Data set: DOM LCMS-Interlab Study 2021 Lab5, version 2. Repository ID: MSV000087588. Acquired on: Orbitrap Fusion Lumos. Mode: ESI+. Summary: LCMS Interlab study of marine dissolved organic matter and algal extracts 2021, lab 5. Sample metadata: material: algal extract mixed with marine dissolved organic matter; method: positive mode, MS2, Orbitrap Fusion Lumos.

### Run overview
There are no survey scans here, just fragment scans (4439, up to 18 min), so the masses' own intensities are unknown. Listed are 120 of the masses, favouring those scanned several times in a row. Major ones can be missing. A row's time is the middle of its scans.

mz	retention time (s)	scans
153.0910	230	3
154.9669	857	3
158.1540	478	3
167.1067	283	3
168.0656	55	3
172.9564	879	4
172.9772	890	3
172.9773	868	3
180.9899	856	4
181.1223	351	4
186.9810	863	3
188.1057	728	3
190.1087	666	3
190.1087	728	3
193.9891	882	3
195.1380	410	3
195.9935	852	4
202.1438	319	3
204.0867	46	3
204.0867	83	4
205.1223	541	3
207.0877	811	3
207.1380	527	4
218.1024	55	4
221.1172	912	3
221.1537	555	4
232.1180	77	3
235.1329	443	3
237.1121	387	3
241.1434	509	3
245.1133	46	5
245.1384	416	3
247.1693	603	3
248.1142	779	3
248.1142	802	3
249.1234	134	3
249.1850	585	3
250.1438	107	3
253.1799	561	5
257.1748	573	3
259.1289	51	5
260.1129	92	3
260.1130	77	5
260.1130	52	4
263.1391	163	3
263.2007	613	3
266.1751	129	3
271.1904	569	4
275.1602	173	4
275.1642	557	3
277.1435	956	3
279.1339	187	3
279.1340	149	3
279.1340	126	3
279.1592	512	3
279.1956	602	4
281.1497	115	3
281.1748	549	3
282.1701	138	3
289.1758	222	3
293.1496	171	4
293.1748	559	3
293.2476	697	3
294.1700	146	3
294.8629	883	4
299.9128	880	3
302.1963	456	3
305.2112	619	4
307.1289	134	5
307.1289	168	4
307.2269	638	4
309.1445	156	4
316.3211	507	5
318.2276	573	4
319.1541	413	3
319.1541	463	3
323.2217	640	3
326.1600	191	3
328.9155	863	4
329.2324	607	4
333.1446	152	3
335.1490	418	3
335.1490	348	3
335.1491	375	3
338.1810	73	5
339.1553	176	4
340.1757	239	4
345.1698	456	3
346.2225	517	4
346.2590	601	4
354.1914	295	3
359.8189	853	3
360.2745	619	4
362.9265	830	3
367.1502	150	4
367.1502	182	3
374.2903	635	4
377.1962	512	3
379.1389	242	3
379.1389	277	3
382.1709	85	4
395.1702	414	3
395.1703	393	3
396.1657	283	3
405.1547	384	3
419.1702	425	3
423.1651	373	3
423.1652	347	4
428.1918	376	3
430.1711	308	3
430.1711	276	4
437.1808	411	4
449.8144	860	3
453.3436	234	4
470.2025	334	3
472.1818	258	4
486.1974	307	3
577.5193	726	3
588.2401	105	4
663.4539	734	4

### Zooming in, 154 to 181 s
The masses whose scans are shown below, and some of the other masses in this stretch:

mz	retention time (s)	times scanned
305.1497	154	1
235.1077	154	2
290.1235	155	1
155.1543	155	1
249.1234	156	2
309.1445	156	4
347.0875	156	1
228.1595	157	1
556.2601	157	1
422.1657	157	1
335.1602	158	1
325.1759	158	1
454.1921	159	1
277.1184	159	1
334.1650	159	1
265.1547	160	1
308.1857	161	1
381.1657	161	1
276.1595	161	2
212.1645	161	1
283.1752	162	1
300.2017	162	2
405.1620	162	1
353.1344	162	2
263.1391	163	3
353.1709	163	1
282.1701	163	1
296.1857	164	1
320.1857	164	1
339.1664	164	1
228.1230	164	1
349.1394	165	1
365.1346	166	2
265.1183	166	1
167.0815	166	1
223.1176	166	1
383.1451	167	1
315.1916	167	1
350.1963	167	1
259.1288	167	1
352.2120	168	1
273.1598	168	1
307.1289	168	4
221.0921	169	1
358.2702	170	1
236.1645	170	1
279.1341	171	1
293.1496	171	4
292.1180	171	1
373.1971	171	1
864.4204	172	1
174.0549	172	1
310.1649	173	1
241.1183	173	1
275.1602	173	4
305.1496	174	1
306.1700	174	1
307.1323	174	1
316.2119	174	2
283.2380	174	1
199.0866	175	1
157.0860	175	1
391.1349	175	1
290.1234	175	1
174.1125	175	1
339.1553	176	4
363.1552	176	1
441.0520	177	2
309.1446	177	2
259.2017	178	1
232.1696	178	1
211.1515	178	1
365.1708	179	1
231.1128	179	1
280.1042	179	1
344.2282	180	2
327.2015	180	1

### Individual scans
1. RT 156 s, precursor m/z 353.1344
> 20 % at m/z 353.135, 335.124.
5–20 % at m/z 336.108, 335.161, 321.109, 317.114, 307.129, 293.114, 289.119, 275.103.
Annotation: Best ion formula, uncertain: C16H21N2O7+.

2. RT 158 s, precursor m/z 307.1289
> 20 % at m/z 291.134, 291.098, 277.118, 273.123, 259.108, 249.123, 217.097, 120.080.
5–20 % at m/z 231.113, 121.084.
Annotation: Ion formula C15H19N2O5+; adduct and structure open. This scan alone may not settle the call. Confidence 0.96.
Fragment ions: 291.098: C14H15N2O5+ loss of CH4 | 277.118: C14H17N2O4+ loss of CH2O | 259.108: C14H15N2O3+ loss of CH4O2 | 249.123: C13H17N2O3+ loss of C2H2O2 | 231.113: C13H15N2O2+ loss of C2H4O3 | 217.097: C12H13N2O2+ loss of C3H6O3 | 120.080: C8H10N+

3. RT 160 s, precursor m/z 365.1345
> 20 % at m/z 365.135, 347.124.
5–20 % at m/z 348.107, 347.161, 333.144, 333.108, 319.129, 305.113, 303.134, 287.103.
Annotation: Best ion formula, uncertain: C17H21N2O7+. Confidence 0.76.
Fragment ions: 365.135: C17H21N2O7+ (precursor) | 348.107: C17H18NO7+ loss of NH3 | 347.124: C17H19N2O6+ loss of H2O | 333.108: C16H17N2O6+ loss of CH4O | 319.129: C16H19N2O5+ loss of CH2O2 | 287.103: C15H15N2O4+ loss of C2H6O3

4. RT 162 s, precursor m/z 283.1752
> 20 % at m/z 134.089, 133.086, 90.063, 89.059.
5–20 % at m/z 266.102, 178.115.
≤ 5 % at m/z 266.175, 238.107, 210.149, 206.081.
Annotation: Tentatively Hexaethylene glycol, OCCOCCOCCOCCOCCOCCO (C12H26O7, [M+H]+). Confidence 0.57.
Fragment ions: 133.086: C6H13O3+ | 89.059: C4H9O2+
Possible structures for C12H26O7 [M+H]+ (probability): Hexaethylene glycol, OCCOCCOCCOCCOCCOCCO 0.57 | other 0.43

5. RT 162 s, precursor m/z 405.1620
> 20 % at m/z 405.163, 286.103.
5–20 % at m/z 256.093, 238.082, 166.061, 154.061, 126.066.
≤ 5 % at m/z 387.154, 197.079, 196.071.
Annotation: Fragments with one fitting formula: 154.061 C6H8N3O2+, 126.066 C5H8N3O+. Candidate ion formulas, none certain: C15H25N4O9+ 0.46. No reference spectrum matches.

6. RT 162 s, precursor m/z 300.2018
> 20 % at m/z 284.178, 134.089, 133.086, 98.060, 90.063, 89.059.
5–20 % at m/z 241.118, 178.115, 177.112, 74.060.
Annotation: Elutes with scan 4, and the two masses fit one molecule, C12H26O7, as [M+H]+ there and [M+NH4]+ here. So this ion is probably C12H30NO7+.
Fragment ions: 133.086: C6H13O3+ | 89.059: C4H9O2+

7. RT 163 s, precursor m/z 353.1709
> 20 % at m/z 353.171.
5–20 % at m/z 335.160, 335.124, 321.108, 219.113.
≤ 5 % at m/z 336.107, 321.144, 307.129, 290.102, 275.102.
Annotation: Best ion formula, uncertain: C17H25N2O6+. Another ion of the same compound would help confirm this. Confidence 0.80.
Fragment ions: 353.171: C17H25N2O6+ (precursor) | 335.160: C17H23N2O5+ loss of H2O | 321.144: C16H21N2O5+ loss of CH4O | 307.129: C15H19N2O5+ loss of C2H6O | 290.102: C15H16NO5+ | 275.102: C14H15N2O4+ | 219.113: C12H15N2O2+

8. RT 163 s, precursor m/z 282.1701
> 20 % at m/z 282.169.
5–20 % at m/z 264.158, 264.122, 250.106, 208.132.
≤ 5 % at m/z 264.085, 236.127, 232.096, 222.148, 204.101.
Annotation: Likely formula C15H23NO4 ([M+H]+, ion C15H24NO4+). Confidence 0.85.
Fragment ions: 282.169: C15H24NO4+ (precursor) | 264.158: C15H22NO3+ loss of H2O | 236.127: C13H18NO3+ loss of C2H6O | 222.148: C13H20NO2+ loss of C2H4O2 | 208.132: C12H18NO2+ loss of C3H6O2 | 204.101: C12H14NO2+

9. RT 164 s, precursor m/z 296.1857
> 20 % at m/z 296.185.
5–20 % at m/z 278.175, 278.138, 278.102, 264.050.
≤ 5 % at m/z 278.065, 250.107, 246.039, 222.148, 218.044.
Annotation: Best ion formula, uncertain: C16H26NO4+. This scan alone may not settle the call.

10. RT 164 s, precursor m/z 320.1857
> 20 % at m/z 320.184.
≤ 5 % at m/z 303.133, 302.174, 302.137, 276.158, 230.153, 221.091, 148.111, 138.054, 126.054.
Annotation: Ion formula C18H26NO4+; adduct and structure open. Confidence 0.96.
Fragment ions: 320.184: C18H26NO4+ (precursor) | 302.174: C18H24NO3+ loss of H2O | 276.158: C16H22NO3+ loss of C2H4O | 230.153: C15H20NO+ loss of C3H6O3 | 148.111: C10H14N+ | 138.054: C7H8NO2+ | 126.054: C6H8NO2+

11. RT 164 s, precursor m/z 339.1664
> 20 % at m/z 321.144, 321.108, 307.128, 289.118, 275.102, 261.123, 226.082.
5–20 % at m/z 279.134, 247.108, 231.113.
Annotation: Best ion formula, uncertain: C15H23N4O5+. The call may need more than this one scan.

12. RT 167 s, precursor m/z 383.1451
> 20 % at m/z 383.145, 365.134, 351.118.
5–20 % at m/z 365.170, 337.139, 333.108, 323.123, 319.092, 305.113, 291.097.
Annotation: Likely formula C17H22N2O8 ([M+H]+, ion C17H23N2O8+). Confidence 0.91.
Fragment ions: 383.145: C17H23N2O8+ (precursor) | 365.134: C17H21N2O7+ loss of H2O | 351.118: C16H19N2O7+ loss of CH4O | 337.139: C16H21N2O6+ loss of CH2O2 | 333.108: C16H17N2O6+ | 323.123: C15H19N2O6+ loss of C2H4O2 | 319.092: C15H15N2O6+ | 305.113: C15H17N2O5+ loss of C2H6O3 | 291.097: C14H15N2O5+ loss of C3H8O3

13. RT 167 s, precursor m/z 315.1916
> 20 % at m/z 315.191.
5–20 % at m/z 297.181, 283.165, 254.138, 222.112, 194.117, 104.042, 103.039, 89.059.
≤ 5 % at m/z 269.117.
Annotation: C15H27N2O5+ fits the precursor's mass; [M+H]+ of C15H26N2O5. Structure not assigned.
Fragment ions: 315.191: C15H27N2O5+ (precursor) | 297.181: C15H25N2O4+ loss of H2O | 283.165: C14H23N2O4+ loss of CH4O | 254.138: C13H20NO4+ loss of C2H7NO | 222.112: C12H16NO3+ | 194.117: C11H16NO2+ | 103.039: C4H7O3+ | 89.059: C4H9O2+

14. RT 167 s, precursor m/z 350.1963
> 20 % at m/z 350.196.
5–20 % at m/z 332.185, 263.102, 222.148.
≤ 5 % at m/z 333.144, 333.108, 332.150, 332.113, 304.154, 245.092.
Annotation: Mass differences fit H2O to 332.185, C2H6O to 304.154. Formula: undetermined. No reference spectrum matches.

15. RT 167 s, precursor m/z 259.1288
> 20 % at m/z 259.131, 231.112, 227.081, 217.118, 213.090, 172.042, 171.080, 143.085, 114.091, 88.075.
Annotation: Best ion formula, uncertain: C11H19N2O5+. Another ion of the same compound would help confirm this. Confidence 0.88.
Fragment ions: 259.131: C11H19N2O5+ (precursor) | 217.118: C9H17N2O4+ loss of C2H2O | 114.091: C6H12NO+ | 88.075: C4H10NO+

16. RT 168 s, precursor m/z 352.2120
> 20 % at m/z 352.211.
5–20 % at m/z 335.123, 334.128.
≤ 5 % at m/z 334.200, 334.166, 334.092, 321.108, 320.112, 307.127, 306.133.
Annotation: Best ion formula, uncertain: C19H30NO5+. Another ion of the same compound would help confirm this.

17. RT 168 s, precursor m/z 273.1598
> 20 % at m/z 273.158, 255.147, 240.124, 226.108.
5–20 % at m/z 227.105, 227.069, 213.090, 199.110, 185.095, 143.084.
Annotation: Ion formula C16H21N2O2+; adduct and structure open. Confidence 0.98.
Fragment ions: 273.158: C16H21N2O2+ (precursor) | 227.105: C15H15O2+ loss of CH6N2 | 213.090: C14H13O2+ loss of C2H8N2 | 199.110: C14H15O+ loss of C2H6N2O | 185.095: C13H13O+ loss of C3H8N2O | 143.084: C11H11+

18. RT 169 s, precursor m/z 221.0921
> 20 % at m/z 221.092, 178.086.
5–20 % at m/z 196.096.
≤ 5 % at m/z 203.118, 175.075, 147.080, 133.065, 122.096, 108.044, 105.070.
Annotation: Best ion formula, uncertain: C11H13N2O3+. Confidence 0.79.
Fragment ions: 221.092: C11H13N2O3+ (precursor) | 178.086: C10H12NO2+ loss of HNCO | 147.080: C10H11O+ loss of CH2N2O2 | 133.065: C9H9O+ loss of C2H4N2O2 | 122.096: C8H12N+ loss of C3HNO3 | 108.044: C6H6NO+ | 105.070: C8H9+

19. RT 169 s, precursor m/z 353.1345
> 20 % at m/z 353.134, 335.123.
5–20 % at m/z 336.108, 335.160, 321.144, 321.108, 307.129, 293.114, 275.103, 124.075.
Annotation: Best ion formula, uncertain: C16H21N2O7+. Confidence 0.81.
Fragment ions: 353.134: C16H21N2O7+ (precursor) | 336.108: C16H18NO7+ loss of NH3 | 335.123: C16H19N2O6+ loss of H2O | 321.108: C15H17N2O6+ loss of CH4O | 307.129: C15H19N2O5+ loss of CH2O2 | 275.103: C14H15N2O4+ loss of C2H6O3 | 124.075: C7H10NO+

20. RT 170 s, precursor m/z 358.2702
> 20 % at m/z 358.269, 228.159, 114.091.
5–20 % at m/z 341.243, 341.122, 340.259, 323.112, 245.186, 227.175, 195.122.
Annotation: Tentatively 6-[6-(6-aminohexanoylamino)hexanoylamino]hexanoic acid, NCCCCCC(=O)NCCCCCC(=O)NCCCCCC(=O)O (C18H35N3O4, [M+H]+). Confidence 0.50.
Fragment ions: 358.269: C18H36N3O4+ (precursor) | 341.243: C18H33N2O4+ loss of NH3 | 340.259: C18H34N3O3+ loss of H2O | 245.186: C12H25N2O3+ | 228.159: C12H22NO3+ | 227.175: C12H23N2O2+ | 114.091: C6H12NO+
Possible structures for C18H35N3O4 [M+H]+ (probability): 6-[6-(6-aminohexanoylamino)hexanoylamino]hexanoic acid, NCCCCCC(=O)NCCCCCC(=O)NCCCCCC(=O)O 0.50 | other 0.50

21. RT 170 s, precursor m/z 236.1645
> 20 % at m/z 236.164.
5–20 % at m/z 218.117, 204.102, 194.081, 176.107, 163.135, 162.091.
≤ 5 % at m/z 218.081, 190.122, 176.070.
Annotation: Likely formula C14H21NO2 ([M+H]+, ion C14H22NO2+). Confidence 0.85.
Fragment ions: 236.164: C14H22NO2+ (precursor) | 190.122: C12H16NO+ loss of C2H6O | 176.107: C11H14NO+ loss of C3H8O | 163.135: C11H17N+• | 162.091: C10H12NO+ loss of C4H10O

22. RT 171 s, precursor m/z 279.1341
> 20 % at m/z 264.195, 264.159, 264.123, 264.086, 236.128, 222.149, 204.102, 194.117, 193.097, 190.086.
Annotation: Best ion formula, uncertain: C14H19N2O4+. Possibly formed in the source. Confidence 0.86.
Fragment ions: 236.128: C13H18NO3+ loss of HNCO | 204.102: C12H14NO2+ loss of C2H5NO2 | 194.117: C11H16NO2+ loss of C3H3NO2 | 193.097: C10H13N2O2+ loss of C4H6O2 | 190.086: C11H12NO2+ loss of C3H7NO2

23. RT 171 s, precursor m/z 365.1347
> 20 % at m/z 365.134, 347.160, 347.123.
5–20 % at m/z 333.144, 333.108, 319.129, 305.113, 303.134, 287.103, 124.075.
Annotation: Elutes with scan 12, and the two masses fit one molecule, C17H22N2O8, as [M+H]+ there and [M+H-H2O]+ here. That would make the ion C17H21N2O7+.
Fragment ions: 365.134: C17H21N2O7+ (precursor) | 347.123: C17H19N2O6+ loss of H2O | 333.108: C16H17N2O6+ loss of CH4O | 319.129: C16H19N2O5+ loss of CH2O2 | 305.113: C15H17N2O5+ loss of C2H4O2 | 303.134: C16H19N2O4+ loss of CH2O3 | 287.103: C15H15N2O4+ loss of C2H6O3 | 124.075: C7H10NO+

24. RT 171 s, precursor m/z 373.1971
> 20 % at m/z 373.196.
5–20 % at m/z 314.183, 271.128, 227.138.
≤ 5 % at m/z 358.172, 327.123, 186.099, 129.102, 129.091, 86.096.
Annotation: Best ion formula, uncertain: C17H29N2O7+. Confidence 0.53.
Fragment ions: 373.196: C17H29N2O7+ (precursor) | 358.172: C16H26N2O7+• | 314.183: C15H26N2O5+• | 271.128: C12H19N2O5+ | 227.138: C11H19N2O3+ | 129.102: C6H13N2O+ | 129.091: C7H13O2+ | 86.096: C5H12N+

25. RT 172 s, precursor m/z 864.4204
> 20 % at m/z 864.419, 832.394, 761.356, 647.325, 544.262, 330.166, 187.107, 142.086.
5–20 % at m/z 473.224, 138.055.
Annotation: Likely formula C36H61N7O17 ([M+H]+, ion C36H62N7O17+). Confidence 0.90. Class: Carboxylic acids and derivatives.
Fragment ions: 864.419: C36H62N7O17+ (precursor) | 647.325: C31H51O14+ | 473.224: C20H33N4O9+ | 187.107: C8H15N2O3+ | 142.086: C7H12NO2+ | 138.055: C7H8NO2+

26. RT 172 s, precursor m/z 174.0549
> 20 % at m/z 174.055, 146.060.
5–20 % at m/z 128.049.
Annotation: [M+H]+ of C10H7NO2, probably 2-quinolinecarboxylic acid, O=C(O)c1ccc2ccccc2n1. Confidence 0.71.
Fragment ions: 174.055: C10H8NO2+ (precursor) | 146.060: C9H8NO+ loss of CO | 128.049: C9H6N+ loss of CH2O2
Possible structures for C10H7NO2 [M+H]+ (probability): 2-quinolinecarboxylic acid, O=C(O)c1ccc2ccccc2n1 0.71 | other 0.29

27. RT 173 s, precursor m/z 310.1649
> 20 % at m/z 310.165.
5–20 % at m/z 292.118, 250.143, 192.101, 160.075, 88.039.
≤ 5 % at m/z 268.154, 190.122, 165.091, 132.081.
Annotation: Ion formula C16H24NO5+; adduct and structure open. Confidence 1.00.
Fragment ions: 310.165: C16H24NO5+ (precursor) | 268.154: C14H22NO4+ loss of C2H2O | 250.143: C14H20NO3+ loss of C2H4O2 | 192.101: C11H14NO2+ | 190.122: C12H16NO+ | 165.091: C10H13O2+ | 160.075: C10H10NO+ | 132.081: C9H10N+ | 88.039: C3H6NO2+

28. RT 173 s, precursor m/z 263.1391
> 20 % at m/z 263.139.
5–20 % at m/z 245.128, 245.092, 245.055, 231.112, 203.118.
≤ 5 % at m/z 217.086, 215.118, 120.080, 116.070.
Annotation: Likely formula C14H18N2O3 ([M+H]+, ion C14H19N2O3+). This scan alone may not settle the call. Confidence 0.85.
Fragment ions: 263.139: C14H19N2O3+ (precursor) | 245.128: C14H17N2O2+ loss of H2O | 231.112: C13H15N2O2+ loss of CH4O | 217.086: C13H13O3+ loss of CH6N2 | 215.118: C13H15N2O+ loss of CH4O2 | 203.118: C12H15N2O+ loss of C2H4O2 | 120.080: C8H10N+ | 116.070: C5H10NO2+

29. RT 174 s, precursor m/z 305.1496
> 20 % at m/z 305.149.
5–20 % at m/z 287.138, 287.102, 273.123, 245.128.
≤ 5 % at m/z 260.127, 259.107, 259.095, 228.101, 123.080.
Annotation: Likely formula C16H20N2O4 ([M+H]+, ion C16H21N2O4+). Confidence 0.84.
Fragment ions: 305.149: C16H21N2O4+ (precursor) | 287.138: C16H19N2O3+ loss of H2O | 273.123: C15H17N2O3+ loss of CH4O | 260.127: C15H18NO3+ loss of CH3NO | 259.107: C14H15N2O3+ loss of C2H6O | 259.095: C15H15O4+ loss of CH6N2 | 245.128: C14H17N2O2+ loss of C2H4O2 | 228.101: C14H14NO2+ loss of C2H7NO2 | 123.080: C8H11O+
Possible structures for C16H20N2O4 [M+H]+ (probability): Tomaymycin, CC=C1CC2C(OC)Nc3cc(O)c(OC)cc3C(=O)N2C1 0.27 | other 0.73

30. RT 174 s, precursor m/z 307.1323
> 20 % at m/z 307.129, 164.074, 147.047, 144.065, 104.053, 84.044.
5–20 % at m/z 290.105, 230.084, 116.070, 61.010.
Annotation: Ion formula C12H23N2O5S+; adduct and structure open. Confidence 1.00. Class: Carboxylic acids and derivatives.
Fragment ions: 307.129: C12H23N2O5S+ (precursor) | 290.105: C12H20NO5S+ loss of NH3 | 230.084: C10H16NO3S+ loss of C2H7NO2 | 164.074: C6H14NO2S+ | 147.047: C6H11O2S+ | 144.065: C6H10NO3+ | 116.070: C5H10NO2+ | 104.053: C4H10NS+ | 84.044: C4H6NO+ | 61.010: C2H5S+

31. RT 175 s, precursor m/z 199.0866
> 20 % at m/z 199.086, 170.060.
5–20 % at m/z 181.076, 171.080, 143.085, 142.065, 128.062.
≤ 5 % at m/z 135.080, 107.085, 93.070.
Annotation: Likely formula C12H10N2O ([M+H]+, ion C12H11N2O+). Confidence 0.85.
Fragment ions: 199.086: C12H11N2O+ (precursor) | 181.076: C12H9N2+ loss of H2O | 170.060: C11H8NO+ loss of CH3N | 143.085: C11H11+ loss of CN2O | 142.065: C10H8N+ loss of C2H3NO | 128.062: C10H8+•

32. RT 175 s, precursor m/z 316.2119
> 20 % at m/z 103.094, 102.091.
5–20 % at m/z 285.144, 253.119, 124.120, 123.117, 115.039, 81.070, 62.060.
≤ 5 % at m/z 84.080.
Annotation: Likely formula C16H29NO5 ([M+H]+, ion C16H30NO5+). Confidence 0.86.
Fragment ions: 123.117: C9H15+ | 115.039: C5H7O3+ | 102.091: C5H12NO+ | 81.070: C6H9+ | 62.060: C2H8NO+
Possible structures for C16H29NO5 [M+H]+ (probability): COC(=O)CCC(=O)OCCN1C(C)(C)CC(O)CC1(C)C 0.11 | CC1(C)CC(OC(=O)CCCC(=O)O)CC(C)(C)N1CCO (in silico) 0.03 | COC(=O)CCC(=O)OC1CC(C)(C)N(CCO)C(C)(C)C1 (in silico) 0.03 | other 0.83

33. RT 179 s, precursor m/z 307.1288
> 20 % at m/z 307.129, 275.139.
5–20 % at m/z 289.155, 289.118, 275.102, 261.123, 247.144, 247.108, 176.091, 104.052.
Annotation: Ion formula C15H19N2O5+; adduct and structure open. Possibly formed in the source. Confidence 0.98.
Fragment ions: 307.129: C15H19N2O5+ (precursor) | 289.118: C15H17N2O4+ loss of H2O | 275.102: C14H15N2O4+ loss of CH4O | 261.123: C14H17N2O3+ loss of CH2O2 | 247.108: C13H15N2O3+ loss of C2H4O2 | 176.091: C7H14NO4+

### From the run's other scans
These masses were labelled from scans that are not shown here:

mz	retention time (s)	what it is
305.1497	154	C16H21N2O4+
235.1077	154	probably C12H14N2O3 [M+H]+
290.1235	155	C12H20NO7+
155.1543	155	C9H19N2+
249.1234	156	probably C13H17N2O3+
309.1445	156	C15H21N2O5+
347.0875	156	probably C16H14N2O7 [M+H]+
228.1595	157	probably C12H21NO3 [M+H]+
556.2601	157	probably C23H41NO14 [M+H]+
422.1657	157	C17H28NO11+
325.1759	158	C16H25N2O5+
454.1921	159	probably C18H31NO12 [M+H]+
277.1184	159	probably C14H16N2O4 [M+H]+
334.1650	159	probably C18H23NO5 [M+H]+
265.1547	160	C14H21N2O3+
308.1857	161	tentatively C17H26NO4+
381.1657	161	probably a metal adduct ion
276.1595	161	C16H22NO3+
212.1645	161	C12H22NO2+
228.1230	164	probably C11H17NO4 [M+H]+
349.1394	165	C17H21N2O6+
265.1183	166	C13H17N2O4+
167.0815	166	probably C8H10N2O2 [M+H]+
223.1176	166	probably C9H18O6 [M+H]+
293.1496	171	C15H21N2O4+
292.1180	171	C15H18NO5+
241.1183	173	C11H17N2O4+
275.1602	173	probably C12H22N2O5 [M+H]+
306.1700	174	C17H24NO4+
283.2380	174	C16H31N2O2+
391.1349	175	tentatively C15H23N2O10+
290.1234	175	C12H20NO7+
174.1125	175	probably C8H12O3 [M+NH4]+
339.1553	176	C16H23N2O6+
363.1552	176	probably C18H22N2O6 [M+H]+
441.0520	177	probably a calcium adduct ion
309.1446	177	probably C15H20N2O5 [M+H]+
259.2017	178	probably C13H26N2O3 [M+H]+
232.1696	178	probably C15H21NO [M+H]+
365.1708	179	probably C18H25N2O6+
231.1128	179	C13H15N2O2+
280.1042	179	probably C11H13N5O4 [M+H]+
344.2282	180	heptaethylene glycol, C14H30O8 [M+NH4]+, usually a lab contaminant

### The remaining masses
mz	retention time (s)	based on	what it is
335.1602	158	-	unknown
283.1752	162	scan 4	tentatively Hexaethylene glycol, C12H26O7 [M+H]+, usually a lab contaminant
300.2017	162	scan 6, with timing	probably [M+NH4]+ of the molecule that gives 283.1752 (tentatively Hexaethylene glycol), usually a lab contaminant
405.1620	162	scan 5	unknown
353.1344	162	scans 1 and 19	tentatively C16H21N2O7+
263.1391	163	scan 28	probably C14H18N2O3 [M+H]+
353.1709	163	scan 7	tentatively C17H25N2O6+
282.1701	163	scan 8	probably C15H23NO4 [M+H]+
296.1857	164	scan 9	tentatively C16H26NO4+
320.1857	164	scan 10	C18H26NO4+
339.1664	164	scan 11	tentatively C15H23N4O5+
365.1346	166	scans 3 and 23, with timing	probably [M+H-H2O]+ of the molecule that gives 383.1451 (C17H22N2O8)
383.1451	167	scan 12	probably C17H22N2O8 [M+H]+
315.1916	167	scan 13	probably C15H26N2O5 [M+H]+
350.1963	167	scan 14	unknown
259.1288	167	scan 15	tentatively C11H19N2O5+
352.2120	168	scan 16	tentatively C19H30NO5+
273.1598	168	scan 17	C16H21N2O2+
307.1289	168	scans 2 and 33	probably C15H19N2O5+
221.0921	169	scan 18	tentatively C11H13N2O3+
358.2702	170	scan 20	tentatively 6-[6-(6-aminohexanoylamino)hexanoylamino]hexanoic acid, C18H35N3O4 [M+H]+, usually a lab contaminant
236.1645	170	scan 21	probably C14H21NO2 [M+H]+
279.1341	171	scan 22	tentatively C14H19N2O4+
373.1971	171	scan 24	tentatively C17H29N2O7+
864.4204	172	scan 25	probably C36H61N7O17 [M+H]+
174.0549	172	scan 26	likely 2-quinolinecarboxylic acid, C10H7NO2 [M+H]+
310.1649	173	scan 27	C16H24NO5+
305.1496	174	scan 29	probably C16H20N2O4 [M+H]+
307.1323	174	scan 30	C12H23N2O5S+
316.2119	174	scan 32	probably C16H29NO5 [M+H]+
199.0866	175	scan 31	probably C12H10N2O [M+H]+
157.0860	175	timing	probably [M+H]+ of the molecule that gives 174.1125 (C8H12O3)
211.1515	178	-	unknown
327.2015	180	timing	probably [M+H]+ of the molecule that gives 344.2282 (heptaethylene glycol), usually a lab contaminant

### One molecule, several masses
- At 162 s, 2 masses probably come from one molecule, tentatively Hexaethylene glycol (C12H26O7), usually a lab contaminant: 283.1752 [M+H]+ and 300.2017 [M+NH4]+.
- At 167 s, 2 masses probably come from one molecule, C17H22N2O8: 383.1451 [M+H]+ and 365.1346 [M+H-H2O]+.
- At 175 s, 2 masses probably come from one molecule, C8H12O3: 174.1125 [M+NH4]+ and 157.0860 [M+H]+.
- At 180 s, 2 masses probably come from one molecule, heptaethylene glycol (C14H30O8), usually a lab contaminant: 344.2282 [M+NH4]+ and 327.2015 [M+H]+.